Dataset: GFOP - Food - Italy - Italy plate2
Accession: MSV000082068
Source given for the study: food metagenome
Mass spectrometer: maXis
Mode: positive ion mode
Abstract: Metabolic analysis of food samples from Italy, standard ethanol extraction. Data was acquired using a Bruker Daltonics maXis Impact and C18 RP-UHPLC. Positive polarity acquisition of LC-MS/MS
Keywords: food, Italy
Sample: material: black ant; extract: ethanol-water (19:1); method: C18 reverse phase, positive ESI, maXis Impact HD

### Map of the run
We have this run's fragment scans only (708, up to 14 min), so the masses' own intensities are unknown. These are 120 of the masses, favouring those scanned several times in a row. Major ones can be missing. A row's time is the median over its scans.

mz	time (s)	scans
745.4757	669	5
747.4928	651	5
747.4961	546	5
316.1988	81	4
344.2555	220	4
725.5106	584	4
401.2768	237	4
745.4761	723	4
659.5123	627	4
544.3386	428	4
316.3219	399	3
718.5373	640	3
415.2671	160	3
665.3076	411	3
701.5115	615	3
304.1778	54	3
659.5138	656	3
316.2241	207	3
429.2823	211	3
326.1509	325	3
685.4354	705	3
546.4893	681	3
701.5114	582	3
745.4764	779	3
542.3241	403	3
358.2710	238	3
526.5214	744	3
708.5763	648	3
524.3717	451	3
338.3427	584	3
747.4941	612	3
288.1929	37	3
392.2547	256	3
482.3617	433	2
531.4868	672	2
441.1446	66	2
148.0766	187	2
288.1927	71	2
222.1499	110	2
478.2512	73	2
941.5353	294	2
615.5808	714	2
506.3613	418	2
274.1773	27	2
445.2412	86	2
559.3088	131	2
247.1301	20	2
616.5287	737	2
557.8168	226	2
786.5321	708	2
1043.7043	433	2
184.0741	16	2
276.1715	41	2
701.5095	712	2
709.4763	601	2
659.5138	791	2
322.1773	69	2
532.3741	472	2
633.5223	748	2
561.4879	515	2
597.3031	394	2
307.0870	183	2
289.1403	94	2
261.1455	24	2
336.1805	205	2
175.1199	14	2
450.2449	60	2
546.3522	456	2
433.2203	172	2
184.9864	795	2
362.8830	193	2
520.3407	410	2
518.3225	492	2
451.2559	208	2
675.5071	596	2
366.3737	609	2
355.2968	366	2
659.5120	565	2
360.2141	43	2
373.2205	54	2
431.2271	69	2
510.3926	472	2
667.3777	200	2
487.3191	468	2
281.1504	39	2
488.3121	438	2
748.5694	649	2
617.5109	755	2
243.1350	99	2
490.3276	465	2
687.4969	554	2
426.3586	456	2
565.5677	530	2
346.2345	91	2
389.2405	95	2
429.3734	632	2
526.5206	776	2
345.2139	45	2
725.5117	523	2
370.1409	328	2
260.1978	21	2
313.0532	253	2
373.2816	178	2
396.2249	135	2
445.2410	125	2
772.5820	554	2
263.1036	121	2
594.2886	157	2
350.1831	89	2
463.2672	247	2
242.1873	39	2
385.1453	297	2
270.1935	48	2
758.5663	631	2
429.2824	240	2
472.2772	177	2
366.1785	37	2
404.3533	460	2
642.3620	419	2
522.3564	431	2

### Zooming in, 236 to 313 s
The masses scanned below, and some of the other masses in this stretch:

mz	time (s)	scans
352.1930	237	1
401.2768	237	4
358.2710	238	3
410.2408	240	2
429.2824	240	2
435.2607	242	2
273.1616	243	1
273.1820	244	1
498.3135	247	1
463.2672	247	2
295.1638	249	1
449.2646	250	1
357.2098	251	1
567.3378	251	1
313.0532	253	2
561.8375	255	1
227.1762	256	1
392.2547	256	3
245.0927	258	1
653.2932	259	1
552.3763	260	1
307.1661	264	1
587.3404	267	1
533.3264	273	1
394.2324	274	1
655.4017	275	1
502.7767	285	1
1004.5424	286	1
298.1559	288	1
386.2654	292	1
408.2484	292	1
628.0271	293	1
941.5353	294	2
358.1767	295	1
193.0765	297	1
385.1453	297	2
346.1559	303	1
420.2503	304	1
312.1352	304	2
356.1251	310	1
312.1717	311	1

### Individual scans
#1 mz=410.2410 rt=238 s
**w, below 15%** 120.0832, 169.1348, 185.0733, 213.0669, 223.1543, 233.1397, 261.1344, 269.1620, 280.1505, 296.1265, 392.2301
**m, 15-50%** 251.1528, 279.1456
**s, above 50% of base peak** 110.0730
Ion C19H32N5O5+, likely [M+H]+ of C19H31N5O5; structure open. Likely class: Polypeptides.
Assigned peaks: 392.2301 C19H30N5O4+ loss of H2O | 296.1265 C13H18N3O5+ | 269.1620 C12H21N4O3+ | 251.1528 C12H19N4O2+ | 233.1397 C11H21O5+ | 213.0669 C12H9N2O2+ | 185.0733 C11H9N2O+ | 169.1348 C9H17N2O+

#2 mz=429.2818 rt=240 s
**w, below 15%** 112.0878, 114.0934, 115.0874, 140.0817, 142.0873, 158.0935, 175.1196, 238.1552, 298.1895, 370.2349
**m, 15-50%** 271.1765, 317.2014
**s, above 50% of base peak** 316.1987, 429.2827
Fragments with one fitting formula: 158.0935 C6H12N3O2+, 142.0873 C7H12NO2+, 115.0874 C5H11N2O+. No formula scored well. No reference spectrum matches.

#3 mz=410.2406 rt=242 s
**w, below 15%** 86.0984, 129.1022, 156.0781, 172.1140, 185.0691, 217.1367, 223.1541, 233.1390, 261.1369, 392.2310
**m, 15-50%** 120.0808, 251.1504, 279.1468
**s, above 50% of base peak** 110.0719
Ion C19H32N5O5+, likely [M+H]+ of C19H31N5O5; structure open. Likely class: Polypeptides.
Assigned peaks: 392.2310 C19H30N5O4+ loss of H2O | 279.1468 C13H19N4O3+ | 261.1369 C13H17N4O2+ | 185.0691 C6H9N4O3+ | 172.1140 C12H14N+ | 156.0781 C6H10N3O2+ | 120.0808 C8H10N+ | 110.0719 C5H8N3+

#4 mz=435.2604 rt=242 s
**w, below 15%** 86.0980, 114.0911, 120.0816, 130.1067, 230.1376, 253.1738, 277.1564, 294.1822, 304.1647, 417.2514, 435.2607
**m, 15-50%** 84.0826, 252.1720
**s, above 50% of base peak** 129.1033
Ion C22H35N4O5+, likely [M+H]+ of C22H34N4O5; structure open.
Assigned peaks: 435.2607 C22H35N4O5+ (precursor) | 417.2514 C22H33N4O4+ loss of H2O | 294.1822 C15H24N3O3+ | 277.1564 C15H21N2O3+ | 252.1720 C13H22N3O2+ | 129.1033 C6H13N2O+ | 120.0816 C8H10N+ | 86.0980 C5H12N+

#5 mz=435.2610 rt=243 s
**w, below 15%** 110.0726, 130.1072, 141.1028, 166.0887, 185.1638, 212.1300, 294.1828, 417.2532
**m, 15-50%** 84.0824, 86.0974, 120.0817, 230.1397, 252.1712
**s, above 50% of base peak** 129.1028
Ion C22H35N4O5+, likely [M+H]+ of C22H34N4O5; structure open.
Assigned peaks: 417.2532 C22H33N4O4+ loss of H2O | 294.1828 C15H24N3O3+ | 252.1712 C13H22N3O2+ | 230.1397 C11H20NO4+ | 212.1300 C11H18NO3+ | 141.1028 C7H13N2O+ | 129.1028 C6H13N2O+ | 120.0817 C8H10N+ | 110.0726 C5H8N3+ | 86.0974 C5H12N+ | 84.0824 C5H10N+

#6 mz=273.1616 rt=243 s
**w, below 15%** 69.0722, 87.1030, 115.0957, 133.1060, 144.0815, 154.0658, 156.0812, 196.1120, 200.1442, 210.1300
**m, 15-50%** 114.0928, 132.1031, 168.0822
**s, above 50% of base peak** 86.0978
Ranked ion formulas (unconfirmed): C16H21N2O2+ 0.51. Top candidate: [M+H]+ of C16H20N2O2. Assuming C16H21N2O2+: assigned ions: 168.0822 C12H10N+, 156.0812 C11H10N+, 144.0815 C10H10N+, 132.1031 C6H14NO2+, 114.0928 C6H12NO+, 86.0978 C5H12N+. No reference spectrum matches.

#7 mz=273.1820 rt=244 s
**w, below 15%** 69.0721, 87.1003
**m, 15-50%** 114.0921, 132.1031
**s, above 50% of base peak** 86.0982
Ion formula probably C13H25N2O4+. Another ion of the same compound would help confirm this. Much of the strong signal is not assigned to this ion.

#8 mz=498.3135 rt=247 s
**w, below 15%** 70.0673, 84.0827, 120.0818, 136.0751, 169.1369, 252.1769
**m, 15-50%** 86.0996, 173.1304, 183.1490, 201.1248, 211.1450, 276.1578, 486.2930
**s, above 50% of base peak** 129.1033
Fragments with one fitting formula: 129.1033 C6H13N2O+, 120.0818 C8H10N+. No formula scored well. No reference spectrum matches.

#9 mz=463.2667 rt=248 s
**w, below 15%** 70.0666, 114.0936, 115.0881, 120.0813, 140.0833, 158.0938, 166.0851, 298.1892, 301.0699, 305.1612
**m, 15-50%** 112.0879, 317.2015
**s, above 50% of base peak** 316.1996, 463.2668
Fragments with one fitting formula: 120.0813 C8H10N+, 115.0881 C5H11N2O+. No formula scored well. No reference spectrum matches.

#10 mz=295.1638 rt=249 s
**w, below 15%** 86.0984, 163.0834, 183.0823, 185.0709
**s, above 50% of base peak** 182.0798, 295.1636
Composition C13H24N2NaO4+; not identified further.
Assigned peaks: 295.1636 C13H24N2NaO4+ (precursor) | 182.0798 C7H13NNaO3+

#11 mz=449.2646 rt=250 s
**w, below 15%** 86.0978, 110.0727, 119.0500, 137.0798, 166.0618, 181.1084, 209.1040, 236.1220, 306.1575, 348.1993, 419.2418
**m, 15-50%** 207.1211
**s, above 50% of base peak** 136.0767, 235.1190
Fragments with one fitting formula: 136.0767 C8H10NO+, 86.0978 C5H12N+. Possible markers: 136.0767 (tyrosine immonium). No formula scored well. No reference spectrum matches.

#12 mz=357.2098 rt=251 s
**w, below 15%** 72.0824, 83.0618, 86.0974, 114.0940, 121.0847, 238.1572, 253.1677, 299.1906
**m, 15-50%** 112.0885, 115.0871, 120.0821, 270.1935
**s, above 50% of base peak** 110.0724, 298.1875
Fragments with one fitting formula: 120.0821 C8H10N+, 115.0871 C5H11N2O+, 86.0974 C5H12N+, 83.0618 C4H7N2+. Possible markers: 120.0821 (phenylalanine immonium). No formula scored well. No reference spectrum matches.

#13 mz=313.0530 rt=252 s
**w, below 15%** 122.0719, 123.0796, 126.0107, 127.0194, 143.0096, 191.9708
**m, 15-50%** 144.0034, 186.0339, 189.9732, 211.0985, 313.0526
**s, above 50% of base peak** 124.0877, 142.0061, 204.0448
Tentatively Cc1cc(C)nc(NS(=O)(=O)c2ccc(N)c(Cl)c2)n1 (C12H13ClN4O2S, [M+H]+). Likely class: Benzene and substituted derivatives.
Assigned peaks: 313.0526 C12H14ClN4O2S+ (precursor) | 211.0985 C12H11N4+ | 189.9732 C6H5ClNO2S+ | 142.0061 C6H5ClNO+ | 126.0107 C6H5ClN+ | 124.0877 C6H10N3+ | 123.0796 C6H9N3+• | 122.0719 C6H8N3+
Candidates for C12H13ClN4O2S [M+H]+, with the chance of each: Cc1cc(C)nc(NS(=O)(=O)c2ccc(N)c(Cl)c2)n1, p=0.65 | Cc1cc(C)nc(NS(=O)(=O)c2ccc(N)cc2Cl)n1, p=0.05 | not listed, p=0.30

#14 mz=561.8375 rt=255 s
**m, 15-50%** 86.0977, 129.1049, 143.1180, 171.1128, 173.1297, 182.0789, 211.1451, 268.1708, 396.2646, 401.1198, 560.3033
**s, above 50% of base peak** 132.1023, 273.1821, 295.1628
Fragments with one fitting formula: 86.0977 C5H12N+. Possible markers: 86.0977 (leucine or isoleucine immonium). No formula scored well. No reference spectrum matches.

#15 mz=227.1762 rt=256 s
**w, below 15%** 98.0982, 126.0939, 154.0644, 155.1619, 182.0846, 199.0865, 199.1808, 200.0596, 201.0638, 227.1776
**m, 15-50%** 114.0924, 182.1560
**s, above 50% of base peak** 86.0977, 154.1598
Ion formula probably C12H23N2O2+. The call may need more than this one scan.
Assigned peaks: 227.1776 C12H23N2O2+ (precursor) | 182.1560 C11H20NO+ loss of CH3NO | 154.1598 C10H20N+ loss of C2H3NO2 | 114.0924 C6H12NO+ | 86.0977 C5H12N+
Candidates for C12H22N2O2 [M+H]+, with the chance of each: Cyclo(L-leucyl-leucyl), CC(C)CC1NC(=O)C(CC(C)C)NC1=O, p=0.28 | not listed, p=0.72

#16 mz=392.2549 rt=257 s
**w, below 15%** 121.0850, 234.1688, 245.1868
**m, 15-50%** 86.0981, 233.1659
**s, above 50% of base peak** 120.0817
[M+H]+ of C21H33N3O4; a weak lead is Phe-Leu-Ile, CCC(C)C(NC(=O)C(CC(C)C)NC(=O)C(N)Cc1ccccc1)C(=O)O or something close to it. Likely class: Polypeptides.
Assigned peaks: 245.1868 C12H25N2O3+ | 233.1659 C14H21N2O+ | 120.0817 C8H10N+

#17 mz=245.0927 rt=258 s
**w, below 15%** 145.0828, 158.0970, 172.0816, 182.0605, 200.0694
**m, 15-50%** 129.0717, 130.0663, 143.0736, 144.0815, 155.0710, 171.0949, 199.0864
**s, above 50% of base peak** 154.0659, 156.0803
Ion C13H13N2O3+, likely [M+H]+ of C13H12N2O3; structure open.
Assigned peaks: 182.0605 C12H8NO+ loss of CH5NO2 | 158.0970 C11H12N+ loss of C2HNO3 | 154.0659 C11H8N+ loss of C2H5NO3 | 144.0815 C10H10N+ | 143.0736 C10H9N+• | 130.0663 C9H8N+ | 129.0717 C10H9+
Candidates for C13H12N2O3 [M+H]+, with the chance of each: O=Cn1c2c(c3ccccc31)CC(C(=O)O)NC2, p=0.10 | O=C(O)C(=O)N1CCc2c([nH]c3ccccc23)C1 (in silico), p=0.09 | O=C(O)C(=O)N1CCc2[nH]c3ccccc3c2C1, p=0.08 | not listed, p=0.73

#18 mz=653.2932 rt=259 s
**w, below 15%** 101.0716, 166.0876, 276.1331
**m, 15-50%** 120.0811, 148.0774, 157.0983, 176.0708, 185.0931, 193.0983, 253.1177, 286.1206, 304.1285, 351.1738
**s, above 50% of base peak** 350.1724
Fragments with one fitting formula: 157.0983 C7H13N2O2+, 120.0811 C8H10N+, 101.0716 C4H9N2O+. Possible markers: 120.0811 (phenylalanine immonium). No formula scored well. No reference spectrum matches.

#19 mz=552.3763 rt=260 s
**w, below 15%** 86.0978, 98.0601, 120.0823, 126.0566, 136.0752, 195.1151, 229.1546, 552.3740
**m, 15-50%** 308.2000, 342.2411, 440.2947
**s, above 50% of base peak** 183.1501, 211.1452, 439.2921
Ion C28H50N5O6+, likely [M+H]+ of C28H49N5O6; structure open.
Assigned peaks: 552.3740 C28H50N5O6+ (precursor) | 342.2411 C17H32N3O4+ | 308.2000 C16H26N3O3+ | 211.1452 C11H19N2O2+ | 195.1151 C10H15N2O2+ | 183.1501 C10H19N2O+ | 136.0752 C6H8N4+• | 126.0566 C6H8NO2+ | 120.0823 C8H10N+ | 98.0601 C5H8NO+ | 86.0978 C5H12N+
Candidates for C28H49N5O6 [M+H]+, with the chance of each: CCC(C)C(N)C(=O)N1CCCC1C(=O)NC(C(=O)N1CCCC1C(=O)NC(C(=O)O)C(C)CC)C(C)CC (in silico), p=0.09 | CC(C)CC(N)C(=O)N1CCCC1C(=O)N1CCCC1C(=O)NC(CC(C)C)C(=O)NC(CC(C)C)C(=O)O, p=0.04 | not listed, p=0.87

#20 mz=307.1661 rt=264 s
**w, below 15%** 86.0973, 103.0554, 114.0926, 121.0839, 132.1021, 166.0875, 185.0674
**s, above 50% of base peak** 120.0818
Ion C16H23N2O4+, likely [M+H]+ of C16H22N2O4; structure open. Likely class: Carboxylic acids and derivatives.
Assigned peaks: 166.0875 C9H12NO2+ | 132.1021 C6H14NO2+ | 120.0818 C8H10N+ | 114.0926 C6H12NO+ | 103.0554 C8H7+ | 86.0973 C5H12N+

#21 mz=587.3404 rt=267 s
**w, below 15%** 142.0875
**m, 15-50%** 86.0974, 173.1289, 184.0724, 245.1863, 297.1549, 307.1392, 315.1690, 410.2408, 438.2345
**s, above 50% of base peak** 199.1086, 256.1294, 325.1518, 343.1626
Fragments with one fitting formula: 142.0875 C7H12NO2+, 86.0974 C5H12N+. No formula scored well. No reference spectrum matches.

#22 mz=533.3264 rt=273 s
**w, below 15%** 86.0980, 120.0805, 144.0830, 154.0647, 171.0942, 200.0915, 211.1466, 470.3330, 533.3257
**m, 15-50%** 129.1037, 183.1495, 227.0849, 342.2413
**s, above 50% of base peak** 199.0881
Fragments with one fitting formula: 129.1037 C6H13N2O+. No formula scored well. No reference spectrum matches.

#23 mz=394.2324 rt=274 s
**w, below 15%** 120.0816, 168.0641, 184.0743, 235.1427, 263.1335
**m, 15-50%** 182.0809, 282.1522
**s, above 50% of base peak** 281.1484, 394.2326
Ion C18H33N3NaO5+, likely [M+Na]+ of C18H33N3O5; structure open.
Assigned peaks: 394.2326 C18H33N3NaO5+ (precursor) | 281.1484 C12H22N2NaO4+ | 235.1427 C11H20N2NaO2+ | 182.0809 C7H13NNaO3+ | 168.0641 C6H11NNaO3+ | 120.0816 C8H10N+

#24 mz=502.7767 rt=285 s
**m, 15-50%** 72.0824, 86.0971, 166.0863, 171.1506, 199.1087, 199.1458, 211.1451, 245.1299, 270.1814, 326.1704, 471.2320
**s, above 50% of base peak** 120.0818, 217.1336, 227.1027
Fragments with one fitting formula: 171.1506 C9H19N2O+, 120.0818 C8H10N+, 86.0971 C5H12N+. Possible markers: 120.0818 (phenylalanine immonium), 86.0971 (leucine or isoleucine immonium). No formula scored well. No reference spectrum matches.

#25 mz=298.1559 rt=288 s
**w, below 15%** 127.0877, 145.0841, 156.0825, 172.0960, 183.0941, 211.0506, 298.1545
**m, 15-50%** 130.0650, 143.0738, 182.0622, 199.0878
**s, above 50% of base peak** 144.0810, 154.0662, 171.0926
Ion C17H20N3O2+, likely [M+H]+ of C17H19N3O2; structure open.
Assigned peaks: 298.1545 C17H20N3O2+ (precursor) | 199.0878 C12H11N2O+ loss of C5H9NO | 182.0622 C12H8NO+ | 171.0926 C11H11N2+ | 156.0825 C11H10N+ | 154.0662 C11H8N+ | 144.0810 C10H10N+ | 143.0738 C10H9N+• | 127.0877 C6H11N2O+
Candidates for C17H19N3O2 [M+H]+, with the chance of each: CC(C)C1NC(=O)C2Cc3c([nH]c4ccccc34)CN2C1=O, p=0.38 | CCCN1CC(=O)N2Cc3[nH]c4ccccc4c3CC2C1=O, p=0.18 | not listed, p=0.44

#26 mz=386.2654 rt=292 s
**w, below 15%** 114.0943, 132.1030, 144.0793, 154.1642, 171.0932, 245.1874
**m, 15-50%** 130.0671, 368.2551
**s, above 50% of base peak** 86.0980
Ion formula probably C19H36N3O5+.
Assigned peaks: 245.1874 C12H25N2O3+ | 171.0932 C11H11N2+ | 132.1030 C6H14NO2+ | 130.0671 C9H8N+ | 86.0980 C5H12N+

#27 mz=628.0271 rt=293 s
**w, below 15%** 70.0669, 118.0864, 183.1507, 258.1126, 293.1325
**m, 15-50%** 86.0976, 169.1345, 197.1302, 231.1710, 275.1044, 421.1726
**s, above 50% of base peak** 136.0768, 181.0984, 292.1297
Fragments with one fitting formula: 136.0768 C8H10NO+, 118.0864 C5H12NO2+, 86.0976 C5H12N+. Possible markers: 136.0768 (tyrosine immonium), 86.0976 (leucine or isoleucine immonium). No formula scored well. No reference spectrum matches.

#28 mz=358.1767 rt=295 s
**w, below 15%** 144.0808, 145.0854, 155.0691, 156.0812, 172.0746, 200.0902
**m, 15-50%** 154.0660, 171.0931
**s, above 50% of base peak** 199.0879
Ion C19H24N3O4+, likely [M+H]+ of C19H23N3O4; structure open.
Assigned peaks: 199.0879 C12H11N2O+ | 171.0931 C11H11N2+ | 156.0812 C11H10N+ | 154.0660 C11H8N+ | 144.0808 C10H10N+
Candidates for C19H23N3O4 [M+H]+, with the chance of each: CN(C)c1ccc(C=C(C#N)C(=O)OCC(=O)NCC2CCCO2)cc1, p=0.11 | not listed, p=0.89

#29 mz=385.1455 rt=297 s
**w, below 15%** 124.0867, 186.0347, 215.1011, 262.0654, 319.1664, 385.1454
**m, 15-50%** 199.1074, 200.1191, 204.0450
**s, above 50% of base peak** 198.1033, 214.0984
Ion C18H21N6O2S+, likely [M+H]+ of C18H20N6O2S; structure open.

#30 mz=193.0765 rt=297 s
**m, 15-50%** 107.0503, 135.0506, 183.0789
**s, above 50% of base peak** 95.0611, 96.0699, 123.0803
No formula scored well. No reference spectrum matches.

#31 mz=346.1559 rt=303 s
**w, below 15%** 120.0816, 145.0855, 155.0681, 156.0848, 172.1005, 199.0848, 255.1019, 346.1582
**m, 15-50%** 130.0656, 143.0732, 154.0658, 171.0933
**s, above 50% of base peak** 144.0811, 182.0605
[M+H]+ of C21H19N3O2; a weak lead is O=C1NC(Cc2ccccc2)C(=O)N2Cc3[nH]c4ccccc4c3CC12 or something close to it.
Assigned peaks: 346.1582 C21H20N3O2+ (precursor) | 182.0605 C12H8NO+ | 172.1005 C11H12N2+• | 171.0933 C11H11N2+ | 154.0658 C11H8N+ | 144.0811 C10H10N+ | 143.0732 C10H9N+• | 130.0656 C9H8N+ | 120.0816 C8H10N+

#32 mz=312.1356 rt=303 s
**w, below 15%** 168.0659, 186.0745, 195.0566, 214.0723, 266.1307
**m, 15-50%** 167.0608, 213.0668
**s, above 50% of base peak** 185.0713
Tentatively CC(C)C(NC(=O)c1cc2c(cn1)[nH]c1ccccc12)C(=O)O (C17H17N3O3, [M+H]+).
Assigned peaks: 266.1307 C16H16N3O+ loss of CH2O2 | 213.0668 C12H9N2O2+ loss of C5H9NO | 195.0566 C12H7N2O+ | 185.0713 C11H9N2O+ | 167.0608 C11H7N2+
Candidates for C17H17N3O3 [M+H]+, with the chance of each: CC(C)C(NC(=O)c1cc2c(cn1)[nH]c1ccccc12)C(=O)O, p=0.57 | CC(C)C(NC(=O)c1nccc2c1[nH]c1ccccc12)C(=O)O (in silico), p=0.05 | not listed, p=0.38

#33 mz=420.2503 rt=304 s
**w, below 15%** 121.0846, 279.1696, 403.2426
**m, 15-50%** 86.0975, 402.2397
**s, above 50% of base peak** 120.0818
Fragments with one fitting formula: 120.0818 C8H10N+, 86.0975 C5H12N+. Possible markers: 120.0818 (phenylalanine immonium), 86.0975 (leucine or isoleucine immonium). Ranked ion formulas (unconfirmed): C18H40NNaO6P+ 0.36. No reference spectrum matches.

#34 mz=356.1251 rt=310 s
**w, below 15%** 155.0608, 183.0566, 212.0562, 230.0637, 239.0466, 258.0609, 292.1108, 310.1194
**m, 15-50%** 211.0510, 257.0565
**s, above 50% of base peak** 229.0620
Ion C18H18N3O5+, likely [M+H]+ of C18H17N3O5; structure open.
Assigned peaks: 310.1194 C17H16N3O3+ loss of CH2O2 | 257.0565 C13H9N2O4+ loss of C5H9NO | 239.0466 C13H7N2O3+ | 229.0620 C12H9N2O3+ | 211.0510 C12H7N2O2+ | 183.0566 C11H7N2O+
Candidates for C18H17N3O5 [M+H]+, with the chance of each: CC(C)C(NC(=O)c1cc(O)cc2nc3c(O)cccc3nc12)C(=O)O (in silico), p=0.19 | CC(C)C(NC(=O)c1c2nc3ccccc3oc-2cc(=O)c1N)C(=O)O (in silico), p=0.03 | not listed, p=0.78

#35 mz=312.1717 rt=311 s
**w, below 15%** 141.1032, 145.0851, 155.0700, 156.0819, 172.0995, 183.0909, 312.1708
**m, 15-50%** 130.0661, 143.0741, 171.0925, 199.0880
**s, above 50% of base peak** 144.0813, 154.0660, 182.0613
Composition C18H22N3O2+; not identified further.
Assigned peaks: 312.1708 C18H22N3O2+ (precursor) | 199.0880 C12H11N2O+ | 182.0613 C12H8NO+ | 171.0925 C11H11N2+ | 156.0819 C11H10N+ | 154.0660 C11H8N+ | 144.0813 C10H10N+ | 143.0741 C10H9N+• | 141.1032 C7H13N2O+ | 130.0661 C9H8N+

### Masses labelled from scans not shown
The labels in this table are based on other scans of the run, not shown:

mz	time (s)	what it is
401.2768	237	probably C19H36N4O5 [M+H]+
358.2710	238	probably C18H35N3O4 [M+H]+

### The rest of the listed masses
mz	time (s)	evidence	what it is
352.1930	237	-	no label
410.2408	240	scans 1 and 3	probably C19H31N5O5 [M+H]+
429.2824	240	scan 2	no label
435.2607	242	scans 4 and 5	probably C22H34N4O5 [M+H]+
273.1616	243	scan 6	no label
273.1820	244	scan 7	tentatively C13H25N2O4+ (the spectrum may be mixed)
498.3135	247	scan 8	no label
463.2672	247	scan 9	no label
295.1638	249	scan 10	C13H24N2NaO4+
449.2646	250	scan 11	no label
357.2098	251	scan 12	no label
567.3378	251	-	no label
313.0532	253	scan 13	tentatively Cc1cc(C)nc(NS(=O)(=O)c2ccc(N)c(Cl)c2)n1, C12H13ClN4O2S [M+H]+, often an added standard
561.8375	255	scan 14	no label
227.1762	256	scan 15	tentatively C12H23N2O2+
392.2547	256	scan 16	tentatively Phe-Leu-Ile or an isomer, C21H33N3O4 [M+H]+
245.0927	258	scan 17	probably C13H12N2O3 [M+H]+
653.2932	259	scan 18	no label
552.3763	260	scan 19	probably C28H49N5O6 [M+H]+
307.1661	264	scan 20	probably C16H22N2O4 [M+H]+
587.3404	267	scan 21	no label
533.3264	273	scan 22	no label
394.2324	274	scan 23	probably C18H33N3O5 [M+Na]+
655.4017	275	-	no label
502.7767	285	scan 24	no label
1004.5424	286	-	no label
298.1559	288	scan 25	probably C17H19N3O2 [M+H]+
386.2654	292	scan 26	tentatively C19H36N3O5+
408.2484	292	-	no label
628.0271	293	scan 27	no label
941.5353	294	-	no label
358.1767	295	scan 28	probably C19H23N3O4 [M+H]+
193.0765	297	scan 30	no label
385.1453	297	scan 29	probably C18H20N6O2S [M+H]+
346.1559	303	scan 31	tentatively O=C1NC(Cc2ccccc2)C(=O)N2Cc3[nH]c4ccccc4c3CC12 or an isomer, C21H19N3O2 [M+H]+
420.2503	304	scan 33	no label
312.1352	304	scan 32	tentatively CC(C)C(NC(=O)c1cc2c(cn1)[nH]c1ccccc12)C(=O)O, C17H17N3O3 [M+H]+
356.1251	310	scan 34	probably C18H17N3O5 [M+H]+
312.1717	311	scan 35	C18H22N3O2+